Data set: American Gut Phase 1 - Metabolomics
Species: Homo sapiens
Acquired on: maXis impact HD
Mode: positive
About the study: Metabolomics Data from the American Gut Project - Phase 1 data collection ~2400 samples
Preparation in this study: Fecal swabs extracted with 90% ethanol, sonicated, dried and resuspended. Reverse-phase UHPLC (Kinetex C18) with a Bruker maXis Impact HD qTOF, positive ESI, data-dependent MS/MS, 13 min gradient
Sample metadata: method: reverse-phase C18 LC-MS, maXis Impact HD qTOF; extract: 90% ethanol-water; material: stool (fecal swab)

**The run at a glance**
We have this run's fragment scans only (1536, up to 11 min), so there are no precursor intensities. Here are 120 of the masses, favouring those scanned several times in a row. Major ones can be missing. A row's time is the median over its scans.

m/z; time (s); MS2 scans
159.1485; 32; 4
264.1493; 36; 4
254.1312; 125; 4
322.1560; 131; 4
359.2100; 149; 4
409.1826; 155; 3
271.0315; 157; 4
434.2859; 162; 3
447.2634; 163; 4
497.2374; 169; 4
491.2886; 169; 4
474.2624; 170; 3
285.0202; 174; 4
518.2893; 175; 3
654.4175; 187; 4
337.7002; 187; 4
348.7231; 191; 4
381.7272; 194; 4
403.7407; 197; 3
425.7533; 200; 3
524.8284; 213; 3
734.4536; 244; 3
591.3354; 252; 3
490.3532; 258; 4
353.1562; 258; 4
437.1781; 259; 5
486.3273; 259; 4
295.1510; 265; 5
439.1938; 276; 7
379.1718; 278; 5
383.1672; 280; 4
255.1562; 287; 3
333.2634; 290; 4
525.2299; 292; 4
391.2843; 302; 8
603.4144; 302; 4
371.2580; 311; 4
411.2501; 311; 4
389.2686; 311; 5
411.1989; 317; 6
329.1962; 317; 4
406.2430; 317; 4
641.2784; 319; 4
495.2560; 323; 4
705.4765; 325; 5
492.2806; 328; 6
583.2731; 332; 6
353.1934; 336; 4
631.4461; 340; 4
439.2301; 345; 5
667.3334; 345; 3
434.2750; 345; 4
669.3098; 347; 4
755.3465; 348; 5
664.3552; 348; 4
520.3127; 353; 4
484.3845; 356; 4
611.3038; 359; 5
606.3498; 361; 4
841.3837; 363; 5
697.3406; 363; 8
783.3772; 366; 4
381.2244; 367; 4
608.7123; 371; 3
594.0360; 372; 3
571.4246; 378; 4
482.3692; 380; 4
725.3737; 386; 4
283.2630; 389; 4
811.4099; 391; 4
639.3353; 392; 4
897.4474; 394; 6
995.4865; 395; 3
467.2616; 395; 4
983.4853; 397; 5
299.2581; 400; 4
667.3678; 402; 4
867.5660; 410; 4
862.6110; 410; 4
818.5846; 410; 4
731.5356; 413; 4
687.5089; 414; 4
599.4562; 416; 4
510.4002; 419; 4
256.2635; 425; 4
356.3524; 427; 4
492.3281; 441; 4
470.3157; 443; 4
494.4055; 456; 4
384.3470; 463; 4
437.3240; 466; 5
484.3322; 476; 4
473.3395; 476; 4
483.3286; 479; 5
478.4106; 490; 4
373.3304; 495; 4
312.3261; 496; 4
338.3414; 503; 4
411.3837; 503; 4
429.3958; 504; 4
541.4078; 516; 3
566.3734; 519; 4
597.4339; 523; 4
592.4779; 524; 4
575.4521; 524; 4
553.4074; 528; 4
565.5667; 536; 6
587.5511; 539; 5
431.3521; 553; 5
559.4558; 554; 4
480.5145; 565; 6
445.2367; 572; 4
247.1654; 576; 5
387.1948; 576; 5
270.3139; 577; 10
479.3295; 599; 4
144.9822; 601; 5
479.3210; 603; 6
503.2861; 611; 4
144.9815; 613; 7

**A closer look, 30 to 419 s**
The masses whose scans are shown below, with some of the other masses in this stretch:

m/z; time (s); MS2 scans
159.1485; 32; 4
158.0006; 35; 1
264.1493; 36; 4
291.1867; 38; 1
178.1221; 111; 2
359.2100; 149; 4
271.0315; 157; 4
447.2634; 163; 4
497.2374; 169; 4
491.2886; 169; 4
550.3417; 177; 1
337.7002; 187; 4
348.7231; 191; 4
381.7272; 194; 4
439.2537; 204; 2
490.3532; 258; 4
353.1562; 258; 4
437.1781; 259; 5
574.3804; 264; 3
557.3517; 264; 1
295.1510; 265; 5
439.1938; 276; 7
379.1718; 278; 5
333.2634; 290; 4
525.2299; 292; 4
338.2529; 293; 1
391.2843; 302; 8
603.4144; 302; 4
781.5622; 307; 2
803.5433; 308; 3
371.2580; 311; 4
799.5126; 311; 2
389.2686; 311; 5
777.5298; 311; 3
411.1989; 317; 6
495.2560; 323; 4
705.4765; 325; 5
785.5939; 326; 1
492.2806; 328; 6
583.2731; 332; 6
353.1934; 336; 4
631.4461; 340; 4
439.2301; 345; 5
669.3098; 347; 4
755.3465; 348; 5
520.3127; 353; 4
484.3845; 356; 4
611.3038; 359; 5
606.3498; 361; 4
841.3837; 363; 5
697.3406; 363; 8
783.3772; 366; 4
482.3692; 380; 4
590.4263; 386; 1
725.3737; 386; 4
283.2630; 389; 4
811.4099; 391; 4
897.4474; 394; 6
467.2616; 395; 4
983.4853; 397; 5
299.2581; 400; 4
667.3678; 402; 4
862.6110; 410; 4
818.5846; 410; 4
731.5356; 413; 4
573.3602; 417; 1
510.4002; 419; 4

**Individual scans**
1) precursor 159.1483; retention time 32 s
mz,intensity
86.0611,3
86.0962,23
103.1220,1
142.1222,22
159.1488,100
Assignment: Best structure, with high confidence: C3:0 Cadaverine, CCC(=O)NCCCCCN (C8H18N2O, [M+H]+). Confidence 0.97. Likely class: Carboxylic acids and derivatives.
Annotated peaks:
- m/z 159.1488 precursor
- m/z 142.1222 C8H16NO+
- m/z 103.1220 C5H15N2+ from *NCCCCCN
- m/z 86.0962 C5H12N+ from *CCCCCN
Candidates for C8H18N2O [M+H]+, with the chance of each:
- C3:0 Cadaverine, CCC(=O)NCCCCCN (0.97)
- not listed (0.03)

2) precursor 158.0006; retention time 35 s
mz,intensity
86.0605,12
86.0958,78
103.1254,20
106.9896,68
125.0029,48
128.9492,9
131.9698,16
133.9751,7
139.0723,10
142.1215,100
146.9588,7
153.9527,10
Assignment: Unassigned.

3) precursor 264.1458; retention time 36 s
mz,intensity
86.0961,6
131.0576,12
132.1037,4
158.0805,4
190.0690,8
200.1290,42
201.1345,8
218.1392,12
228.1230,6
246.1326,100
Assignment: C11H22NO6+; most likely C11H21NO6 as [M+H]+. No structure assigned. Confidence 0.95. Likely class: Carboxylic acids and derivatives.
Annotated peaks:
- m/z 246.1326 C11H20NO5+
- m/z 228.1230 C11H18NO4+
- m/z 218.1392 C10H20NO4+
- m/z 158.0805 C7H12NO3+
- m/z 86.0961 C5H12N+
Candidates for C11H21NO6 [M+H]+, with the chance of each:
- CC(C)CC(NCC(=O)C(O)C(O)CO)C(=O)O (0.19)
- CC(C)CC(NCC1(O)OCC(O)C1O)C(=O)O (in silico) (0.11)
- CCC(C)C(NCC(=O)C(O)C(O)CO)C(=O)O (0.04)
- not listed (0.66)

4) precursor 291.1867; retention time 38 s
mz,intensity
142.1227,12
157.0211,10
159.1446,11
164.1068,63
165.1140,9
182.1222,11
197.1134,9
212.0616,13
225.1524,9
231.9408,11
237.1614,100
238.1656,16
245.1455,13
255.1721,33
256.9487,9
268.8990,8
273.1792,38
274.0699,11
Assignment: Precursor loses C2H6O to 245.1455, C5H8O4 to 159.1446. Low-mass fragments fit 142.1227 C8H16NO+.

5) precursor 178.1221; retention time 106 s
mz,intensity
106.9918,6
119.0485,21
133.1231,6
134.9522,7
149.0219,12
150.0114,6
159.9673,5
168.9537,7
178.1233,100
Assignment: Best ion formula, uncertain: C11H16NO+.

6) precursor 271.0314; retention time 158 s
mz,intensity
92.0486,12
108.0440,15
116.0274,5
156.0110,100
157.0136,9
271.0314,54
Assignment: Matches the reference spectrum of sulfamethizole. Formula C9H10N4O2S2, ion [M+H]+, structure Cc1nnc(NS(=O)(=O)c2ccc(N)cc2)s1. A positional isomer or stereoisomer could give the same spectrum. Compound class: Benzenoids / Benzene and substituted derivatives.
Annotated peaks:
- m/z 271.0314 precursor
- m/z 156.0110 C6H6NO2S+ from *S(=O)(=O)c1ccc(N)cc1
- m/z 116.0274 C3H6N3S+
- m/z 108.0440 C6H6NO+
- m/z 92.0486 C6H6N+ from *c1ccc(N)cc1

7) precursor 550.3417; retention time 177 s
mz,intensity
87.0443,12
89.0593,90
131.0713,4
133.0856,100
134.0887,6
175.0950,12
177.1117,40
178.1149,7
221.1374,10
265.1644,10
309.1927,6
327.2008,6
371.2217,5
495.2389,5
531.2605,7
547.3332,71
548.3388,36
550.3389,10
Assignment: C23H52NO13+; most likely C23H48O13 as [M+NH4]+. No structure assigned. Confidence 0.98. Likely class: Organooxygen compounds.
Annotated peaks:
- m/z 550.3389 precursor
- m/z 327.2008 C14H31O8+
- m/z 265.1644 C12H25O6+
- m/z 221.1374 C10H21O5+
- m/z 177.1117 C8H17O4+
- m/z 133.0856 C6H13O3+
- m/z 89.0593 C4H9O2+
- m/z 87.0443 C4H7O2+
Candidates for C23H48O13 [M+NH4]+, with the chance of each:
- OCCOCCOCCOCCOCCOCCOCCOCCOCCOCCOCCOCO (in silico) (0.06)
- OCCOCCOCCOCCOCCOCCOCCOCCOCCOCCOCC(O)CO (in silico) (0.05)
- not listed (0.89)

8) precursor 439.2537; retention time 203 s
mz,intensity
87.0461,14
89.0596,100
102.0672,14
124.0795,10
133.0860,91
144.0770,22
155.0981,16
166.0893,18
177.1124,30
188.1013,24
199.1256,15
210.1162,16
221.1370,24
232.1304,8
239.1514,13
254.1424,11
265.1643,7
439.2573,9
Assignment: The ion is C20H39O10+. Another ion of the same compound would help confirm this. Confidence 0.91.
Annotated peaks:
- m/z 439.2573 precursor
- m/z 265.1643 C12H25O6+
- m/z 221.1370 C10H21O5+
- m/z 177.1124 C8H17O4+
- m/z 133.0860 C6H13O3+
- m/z 89.0596 C4H9O2+

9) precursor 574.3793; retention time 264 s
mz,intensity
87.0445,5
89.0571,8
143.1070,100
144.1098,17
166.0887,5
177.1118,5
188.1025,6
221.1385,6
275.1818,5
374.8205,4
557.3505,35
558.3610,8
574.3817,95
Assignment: Tentatively CCCCCC(=O)OCCOCCOCCOCCOCCOCCOCCOCCOCCOCCO (C26H52O12, [M+NH4]+). Confidence 0.67. Likely class: Fatty Acyls.
Annotated peaks:
- m/z 574.3817 precursor
- m/z 557.3505 C26H53O12+
- m/z 221.1385 C10H21O5+
- m/z 177.1118 C8H17O4+
- m/z 143.1070 C8H15O2+
- m/z 87.0445 C4H7O2+
Candidates for C26H52O12 [M+NH4]+, with the chance of each:
- CCCCCC(=O)OCCOCCOCCOCCOCCOCCOCCOCCOCCOCCO (0.67)
- CCC(C)(C)C(=O)OCCOCCOCCOCCOCCOCCOCCOCCOCCOCCO (0.04)
- not listed (0.29)

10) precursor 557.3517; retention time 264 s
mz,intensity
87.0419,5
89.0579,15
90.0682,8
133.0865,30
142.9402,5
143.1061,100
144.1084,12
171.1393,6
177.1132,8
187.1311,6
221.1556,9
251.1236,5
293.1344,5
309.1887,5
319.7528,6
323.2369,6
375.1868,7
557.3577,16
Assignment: Comes out with scan 9, and the two masses fit one molecule, C26H52O12, as [M+NH4]+ there and [M+H]+ here. So this ion is probably C26H53O12+.
Annotated peaks:
- m/z 557.3577 precursor
- m/z 375.1868 C14H31O11+
- m/z 309.1887 C14H29O7+
- m/z 143.1061 C8H15O2+
- m/z 133.0865 C6H13O3+

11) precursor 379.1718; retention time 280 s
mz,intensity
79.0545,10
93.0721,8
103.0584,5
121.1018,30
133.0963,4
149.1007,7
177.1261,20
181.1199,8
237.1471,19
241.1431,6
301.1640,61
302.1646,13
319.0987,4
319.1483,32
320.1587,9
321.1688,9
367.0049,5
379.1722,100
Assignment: C18H28NaO7+; most likely C18H28O7 as [M+Na]+. No structure assigned. Confidence 0.93. Likely class: Carboxylic acids and derivatives.
Annotated peaks:
- m/z 379.1722 precursor
- m/z 321.1688 C18H25O5+
- m/z 320.1587 C16H25NaO5+•
- m/z 301.1640 C15H25O6+
- m/z 241.1431 C13H21O4+
- m/z 181.1199 C9H18NaO2+
- m/z 177.1261 C12H17O+
- m/z 121.1018 C9H13+
- m/z 79.0545 C6H7+

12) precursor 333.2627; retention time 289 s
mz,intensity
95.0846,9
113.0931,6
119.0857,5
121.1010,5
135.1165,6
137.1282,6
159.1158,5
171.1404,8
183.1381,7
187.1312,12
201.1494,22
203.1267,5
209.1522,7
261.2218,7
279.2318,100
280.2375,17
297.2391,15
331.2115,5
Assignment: C18H37O5+; most likely C18H36O5 as [M+H]+. No structure assigned. Confidence 0.95. Likely class: Fatty Acyls.
Annotated peaks:
- m/z 279.2318 C18H31O2+
- m/z 261.2218 C18H29O+
- m/z 203.1267 C10H19O4+
- m/z 201.1494 C11H21O3+
- m/z 183.1381 C11H19O2+
- m/z 159.1158 C12H15+
- m/z 135.1165 C10H15+
- m/z 121.1010 C9H13+
- m/z 119.0857 C9H11+
- m/z 95.0846 C7H11+
Candidates for C18H36O5 [M+H]+, with the chance of each:
- 10,11,12-trihydroxyoctadecanoic acid, CCCCCCC(O)C(O)C(O)CCCCCCCCC(=O)O (0.09)
- 9,11,12-trihydroxyoctadecanoic acid, CCCCCCC(O)C(O)CC(O)CCCCCCCC(=O)O (0.04)
- 9,10,12-trihydroxyoctadecanoic acid, CCCCCCC(O)CC(O)C(O)CCCCCCCC(=O)O (0.04)
- Isophloionolic acid, O=C(O)CCCCCCCC(O)C(O)CCCCCCCCO (0.03)
- not listed (0.80)

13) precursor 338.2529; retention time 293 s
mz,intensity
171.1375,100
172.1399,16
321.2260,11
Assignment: The ion is C16H36NO6+. Another ion of the same compound would help confirm this. Confidence 0.97.
Annotated peaks:
- m/z 321.2260 C16H33O6+
- m/z 171.1375 C10H19O2+

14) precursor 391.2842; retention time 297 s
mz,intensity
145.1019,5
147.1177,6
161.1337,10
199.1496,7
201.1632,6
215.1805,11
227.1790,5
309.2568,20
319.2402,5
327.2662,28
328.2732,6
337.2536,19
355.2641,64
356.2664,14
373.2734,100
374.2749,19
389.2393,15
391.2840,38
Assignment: Tentative: 12-Ketolithocholic acid (C24H38O4, [M+H]+), CC(CCC(=O)O)C1CCC2C3CCC4CC(O)CCC4(C)C3CC(=O)C12C, or a close isomer.
Annotated peaks:
- m/z 391.2840 precursor
- m/z 373.2734 C24H37O3+
- m/z 355.2641 C24H35O2+
- m/z 337.2536 C24H33O+
- m/z 327.2662 C23H35O+
- m/z 319.2402 C24H31+
- m/z 309.2568 C23H33+
- m/z 227.1790 C17H23+
- m/z 201.1632 C15H21+
- m/z 145.1019 C11H13+

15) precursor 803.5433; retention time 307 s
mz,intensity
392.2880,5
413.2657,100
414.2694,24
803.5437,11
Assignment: The ion is C48H76NaO8+. Confidence 1.00. Likely class: Steroids and steroid derivatives.

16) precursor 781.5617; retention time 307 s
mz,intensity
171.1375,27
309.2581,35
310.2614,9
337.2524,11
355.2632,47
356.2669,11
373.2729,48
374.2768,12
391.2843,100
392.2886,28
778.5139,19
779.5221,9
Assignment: The ion is C48H77O8+. Confidence 1.00. Likely class: Steroids and steroid derivatives.
Annotated peaks:
- m/z 391.2843 C24H39O4+
- m/z 373.2729 C24H37O3+
- m/z 355.2632 C24H35O2+
- m/z 337.2524 C24H33O+
- m/z 309.2581 C23H33+
- m/z 171.1375 C10H19O2+

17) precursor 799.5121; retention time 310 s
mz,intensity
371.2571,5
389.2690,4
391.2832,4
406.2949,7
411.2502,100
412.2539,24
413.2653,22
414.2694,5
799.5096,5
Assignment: The ion is C48H72NaO8+. Confidence 1.00.
Annotated peaks:
- m/z 799.5096 precursor
- m/z 389.2690 C24H37O4+

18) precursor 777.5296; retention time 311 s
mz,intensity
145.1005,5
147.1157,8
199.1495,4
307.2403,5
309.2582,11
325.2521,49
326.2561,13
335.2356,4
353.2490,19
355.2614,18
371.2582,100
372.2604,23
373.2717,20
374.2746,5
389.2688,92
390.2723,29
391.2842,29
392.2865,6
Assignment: The ion is C48H73O8+. Confidence 1.00. Likely class: Steroids and steroid derivatives.
Annotated peaks:
- m/z 391.2842 C24H39O4+
- m/z 389.2688 C24H37O4+
- m/z 373.2717 C24H37O3+
- m/z 371.2582 C24H35O3+
- m/z 355.2614 C24H35O2+
- m/z 353.2490 C24H33O2+
- m/z 335.2356 C24H31O+
- m/z 325.2521 C23H33O+
- m/z 309.2582 C23H33+
- m/z 307.2403 C23H31+
- m/z 147.1157 C11H15+
- m/z 145.1005 C11H13+

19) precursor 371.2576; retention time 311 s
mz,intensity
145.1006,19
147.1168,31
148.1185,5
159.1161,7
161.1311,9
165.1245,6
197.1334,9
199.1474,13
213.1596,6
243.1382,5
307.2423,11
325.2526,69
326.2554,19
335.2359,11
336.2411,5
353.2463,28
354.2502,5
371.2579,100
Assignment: The ion is C24H35O3+. Confidence 1.00. Likely class: Steroids and steroid derivatives.
Annotated peaks:
- m/z 371.2579 precursor
- m/z 353.2463 C24H33O2+
- m/z 335.2359 C24H31O+
- m/z 325.2526 C23H33O+
- m/z 307.2423 C23H31+
- m/z 243.1382 C16H19O2+
- m/z 199.1474 C15H19+
- m/z 159.1161 C12H15+
- m/z 147.1168 C11H15+
- m/z 145.1006 C11H13+

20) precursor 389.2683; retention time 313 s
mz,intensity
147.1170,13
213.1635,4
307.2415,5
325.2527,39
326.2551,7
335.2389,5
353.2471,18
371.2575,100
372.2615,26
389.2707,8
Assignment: The ion is C24H37O4+. Confidence 1.00. Likely class: Steroids and steroid derivatives.
Annotated peaks:
- m/z 389.2707 precursor
- m/z 371.2575 C24H35O3+
- m/z 353.2471 C24H33O2+
- m/z 325.2527 C23H33O+
- m/z 307.2415 C23H31+
- m/z 213.1635 C16H21+
- m/z 147.1170 C11H15+

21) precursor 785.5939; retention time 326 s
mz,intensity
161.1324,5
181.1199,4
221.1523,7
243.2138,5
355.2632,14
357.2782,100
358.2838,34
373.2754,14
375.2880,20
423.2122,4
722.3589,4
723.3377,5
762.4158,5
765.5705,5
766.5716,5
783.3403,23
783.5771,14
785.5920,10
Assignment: The ion is C48H81O8+. Confidence 0.98.
Annotated peaks:
- m/z 785.5920 precursor
- m/z 375.2880 C24H39O3+
- m/z 357.2782 C24H37O2+
- m/z 355.2632 C24H35O2+
- m/z 221.1523 C14H21O2+
- m/z 161.1324 C12H17+

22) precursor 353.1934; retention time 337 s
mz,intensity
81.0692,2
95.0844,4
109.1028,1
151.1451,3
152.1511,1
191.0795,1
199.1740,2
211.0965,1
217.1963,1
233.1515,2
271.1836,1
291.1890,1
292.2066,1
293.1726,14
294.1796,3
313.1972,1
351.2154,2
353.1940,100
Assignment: C17H30NaO6+; most likely C17H30O6 as [M+Na]+. No structure assigned. Confidence 0.95.
Annotated peaks:
- m/z 353.1940 precursor
- m/z 293.1726 C15H26NaO4+
- m/z 233.1515 C13H22NaO2+
- m/z 211.0965 C11H15O4+
- m/z 95.0844 C7H11+
- m/z 81.0692 C6H9+
Candidates for C17H30O6 [M+Na]+, with the chance of each:
- (3,7-diacetyloxy-2,8-dimethylnonan-5-yl) acetate, CC(=O)OC(CC(OC(C)=O)C(C)C)CC(OC(C)=O)C(C)C (0.11)
- 2,2-bis(acetyloxymethyl)nonyl acetate, CCCCCCCC(COC(C)=O)(COC(C)=O)COC(C)=O (0.11)
- not listed (0.78)

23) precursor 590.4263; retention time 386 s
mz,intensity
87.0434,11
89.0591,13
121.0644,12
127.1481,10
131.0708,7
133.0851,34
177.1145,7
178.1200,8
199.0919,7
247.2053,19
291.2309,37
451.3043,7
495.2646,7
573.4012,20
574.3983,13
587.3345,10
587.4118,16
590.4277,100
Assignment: The ion is C31H60NO9+. Confidence 0.95.
Annotated peaks:
- m/z 590.4277 precursor
- m/z 573.4012 C31H57O9+
- m/z 291.2309 C19H31O2+
- m/z 247.2053 C17H27O+
- m/z 131.0708 C6H11O3+
- m/z 127.1481 C9H19+
- m/z 121.0644 C8H9O+
- m/z 87.0434 C4H7O2+

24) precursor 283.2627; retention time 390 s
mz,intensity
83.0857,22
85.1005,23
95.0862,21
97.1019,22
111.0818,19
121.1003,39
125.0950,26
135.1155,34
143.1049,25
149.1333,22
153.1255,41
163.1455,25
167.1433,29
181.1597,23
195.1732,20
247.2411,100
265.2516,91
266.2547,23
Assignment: The ion is C18H35O2+. Confidence 1.00.
Annotated peaks:
- m/z 265.2516 C18H33O+
- m/z 247.2411 C18H31+
- m/z 195.1732 C13H23O+
- m/z 167.1433 C11H19O+
- m/z 125.0950 C8H13O+
- m/z 121.1003 C9H13+
- m/z 97.1019 C7H13+
- m/z 95.0862 C7H11+
- m/z 85.1005 C6H13+
- m/z 83.0857 C6H11+

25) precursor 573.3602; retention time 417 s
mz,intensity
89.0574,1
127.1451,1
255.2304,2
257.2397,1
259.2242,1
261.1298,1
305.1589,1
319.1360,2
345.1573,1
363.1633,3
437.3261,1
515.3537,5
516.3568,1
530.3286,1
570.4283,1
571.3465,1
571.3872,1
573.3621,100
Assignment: C28H54NaO10+; most likely C28H54O10 as [M+Na]+. No structure assigned. Confidence 0.90.
Annotated peaks:
- m/z 573.3621 precursor
- m/z 437.3261 C26H45O5+
- m/z 319.1360 C12H24NaO8+
- m/z 305.1589 C14H25O7+
- m/z 261.1298 C10H22NaO6+
- m/z 255.2304 C16H31O2+
Candidates for C28H54O10 [M+Na]+, with the chance of each:
- CCCCCCCCCCCCCC(=O)OCCOCCOCCOCCOCCOCCOCC(=O)O (in silico) (0.22)
- not listed (0.78)

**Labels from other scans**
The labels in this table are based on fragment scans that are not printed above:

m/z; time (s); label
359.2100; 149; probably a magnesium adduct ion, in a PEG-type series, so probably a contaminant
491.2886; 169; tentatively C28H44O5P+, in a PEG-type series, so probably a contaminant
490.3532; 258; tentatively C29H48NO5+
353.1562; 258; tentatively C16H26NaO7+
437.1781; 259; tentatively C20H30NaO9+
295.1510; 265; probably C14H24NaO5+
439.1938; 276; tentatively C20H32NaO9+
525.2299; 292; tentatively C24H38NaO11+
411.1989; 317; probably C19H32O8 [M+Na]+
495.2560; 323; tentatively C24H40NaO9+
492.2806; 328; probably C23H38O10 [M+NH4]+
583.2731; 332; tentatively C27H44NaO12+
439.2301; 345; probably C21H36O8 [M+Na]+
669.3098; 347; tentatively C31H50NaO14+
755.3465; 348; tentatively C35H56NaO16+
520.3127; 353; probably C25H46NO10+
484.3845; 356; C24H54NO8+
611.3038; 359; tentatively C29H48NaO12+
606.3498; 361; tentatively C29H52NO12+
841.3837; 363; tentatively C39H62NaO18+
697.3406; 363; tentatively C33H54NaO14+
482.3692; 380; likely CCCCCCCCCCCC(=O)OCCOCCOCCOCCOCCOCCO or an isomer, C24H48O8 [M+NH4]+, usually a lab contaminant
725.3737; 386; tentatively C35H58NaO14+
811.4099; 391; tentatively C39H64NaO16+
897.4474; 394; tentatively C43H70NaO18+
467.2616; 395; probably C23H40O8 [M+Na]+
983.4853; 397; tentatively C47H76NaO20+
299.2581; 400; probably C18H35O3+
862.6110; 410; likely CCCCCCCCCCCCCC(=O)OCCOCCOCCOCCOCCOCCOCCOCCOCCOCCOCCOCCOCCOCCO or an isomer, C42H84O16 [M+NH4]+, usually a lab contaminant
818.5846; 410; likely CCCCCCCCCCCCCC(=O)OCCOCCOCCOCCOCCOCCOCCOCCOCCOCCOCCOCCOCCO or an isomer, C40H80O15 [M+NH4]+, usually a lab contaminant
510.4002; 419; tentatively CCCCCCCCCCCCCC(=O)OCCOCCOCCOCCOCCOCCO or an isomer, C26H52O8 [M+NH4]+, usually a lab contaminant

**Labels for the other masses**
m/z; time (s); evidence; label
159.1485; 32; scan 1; C3:0 Cadaverine, C8H18N2O [M+H]+
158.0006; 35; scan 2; unassigned
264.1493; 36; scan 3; probably C11H21NO6 [M+H]+
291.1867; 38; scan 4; unassigned
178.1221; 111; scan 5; tentatively C11H16NO+
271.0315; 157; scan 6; putatively sulfamethizole, C9H10N4O2S2 [M+H]+, often an added standard
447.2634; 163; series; likely a PEG-type polymer or detergent, in a series 44.026 Da apart in neutral mass
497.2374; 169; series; likely a PEG-type polymer or detergent, in a series 44.026 Da apart in neutral mass
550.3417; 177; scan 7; probably C23H48O13 [M+NH4]+
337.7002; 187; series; likely a PEG-type polymer or detergent, in a series 44.026 Da apart in neutral mass
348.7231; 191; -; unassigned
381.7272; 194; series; likely a PEG-type polymer or detergent, in a series 44.026 Da apart in neutral mass
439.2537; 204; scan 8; probably C20H39O10+
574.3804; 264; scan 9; tentatively CCCCCC(=O)OCCOCCOCCOCCOCCOCCOCCOCCOCCOCCO, C26H52O12 [M+NH4]+, usually a lab contaminant
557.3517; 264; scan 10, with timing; probably [M+H]+ of the molecule that gives 574.3804 (tentatively CCCCCC(=O)OCCOCCOCCOCCOCCOCCOCCOCCOCCOCCO), usually a lab contaminant
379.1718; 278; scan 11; probably C18H28O7 [M+Na]+
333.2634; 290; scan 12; probably C18H36O5 [M+H]+
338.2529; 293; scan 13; probably C16H36NO6+
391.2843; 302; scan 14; tentatively 12-Ketolithocholic acid or an isomer, C24H38O4 [M+H]+
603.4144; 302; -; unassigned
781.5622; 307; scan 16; C48H77O8+
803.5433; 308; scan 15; C48H76NaO8+
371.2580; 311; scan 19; C24H35O3+
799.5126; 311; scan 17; C48H72NaO8+
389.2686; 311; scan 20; C24H37O4+
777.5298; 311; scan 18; C48H73O8+
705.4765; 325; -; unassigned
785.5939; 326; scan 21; C48H81O8+
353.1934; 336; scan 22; probably C17H30O6 [M+Na]+
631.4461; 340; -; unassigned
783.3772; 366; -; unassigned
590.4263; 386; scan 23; C31H60NO9+
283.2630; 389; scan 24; C18H35O2+
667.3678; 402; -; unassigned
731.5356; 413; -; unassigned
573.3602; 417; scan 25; probably C28H54O10 [M+Na]+

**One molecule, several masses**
- At 264 s, 2 masses probably come from one molecule, tentatively CCCCCC(=O)OCCOCCOCCOCCOCCOCCOCCOCCOCCOCCO (C26H52O12), usually a lab contaminant: 574.3804 [M+NH4]+ and 557.3517 [M+H]+.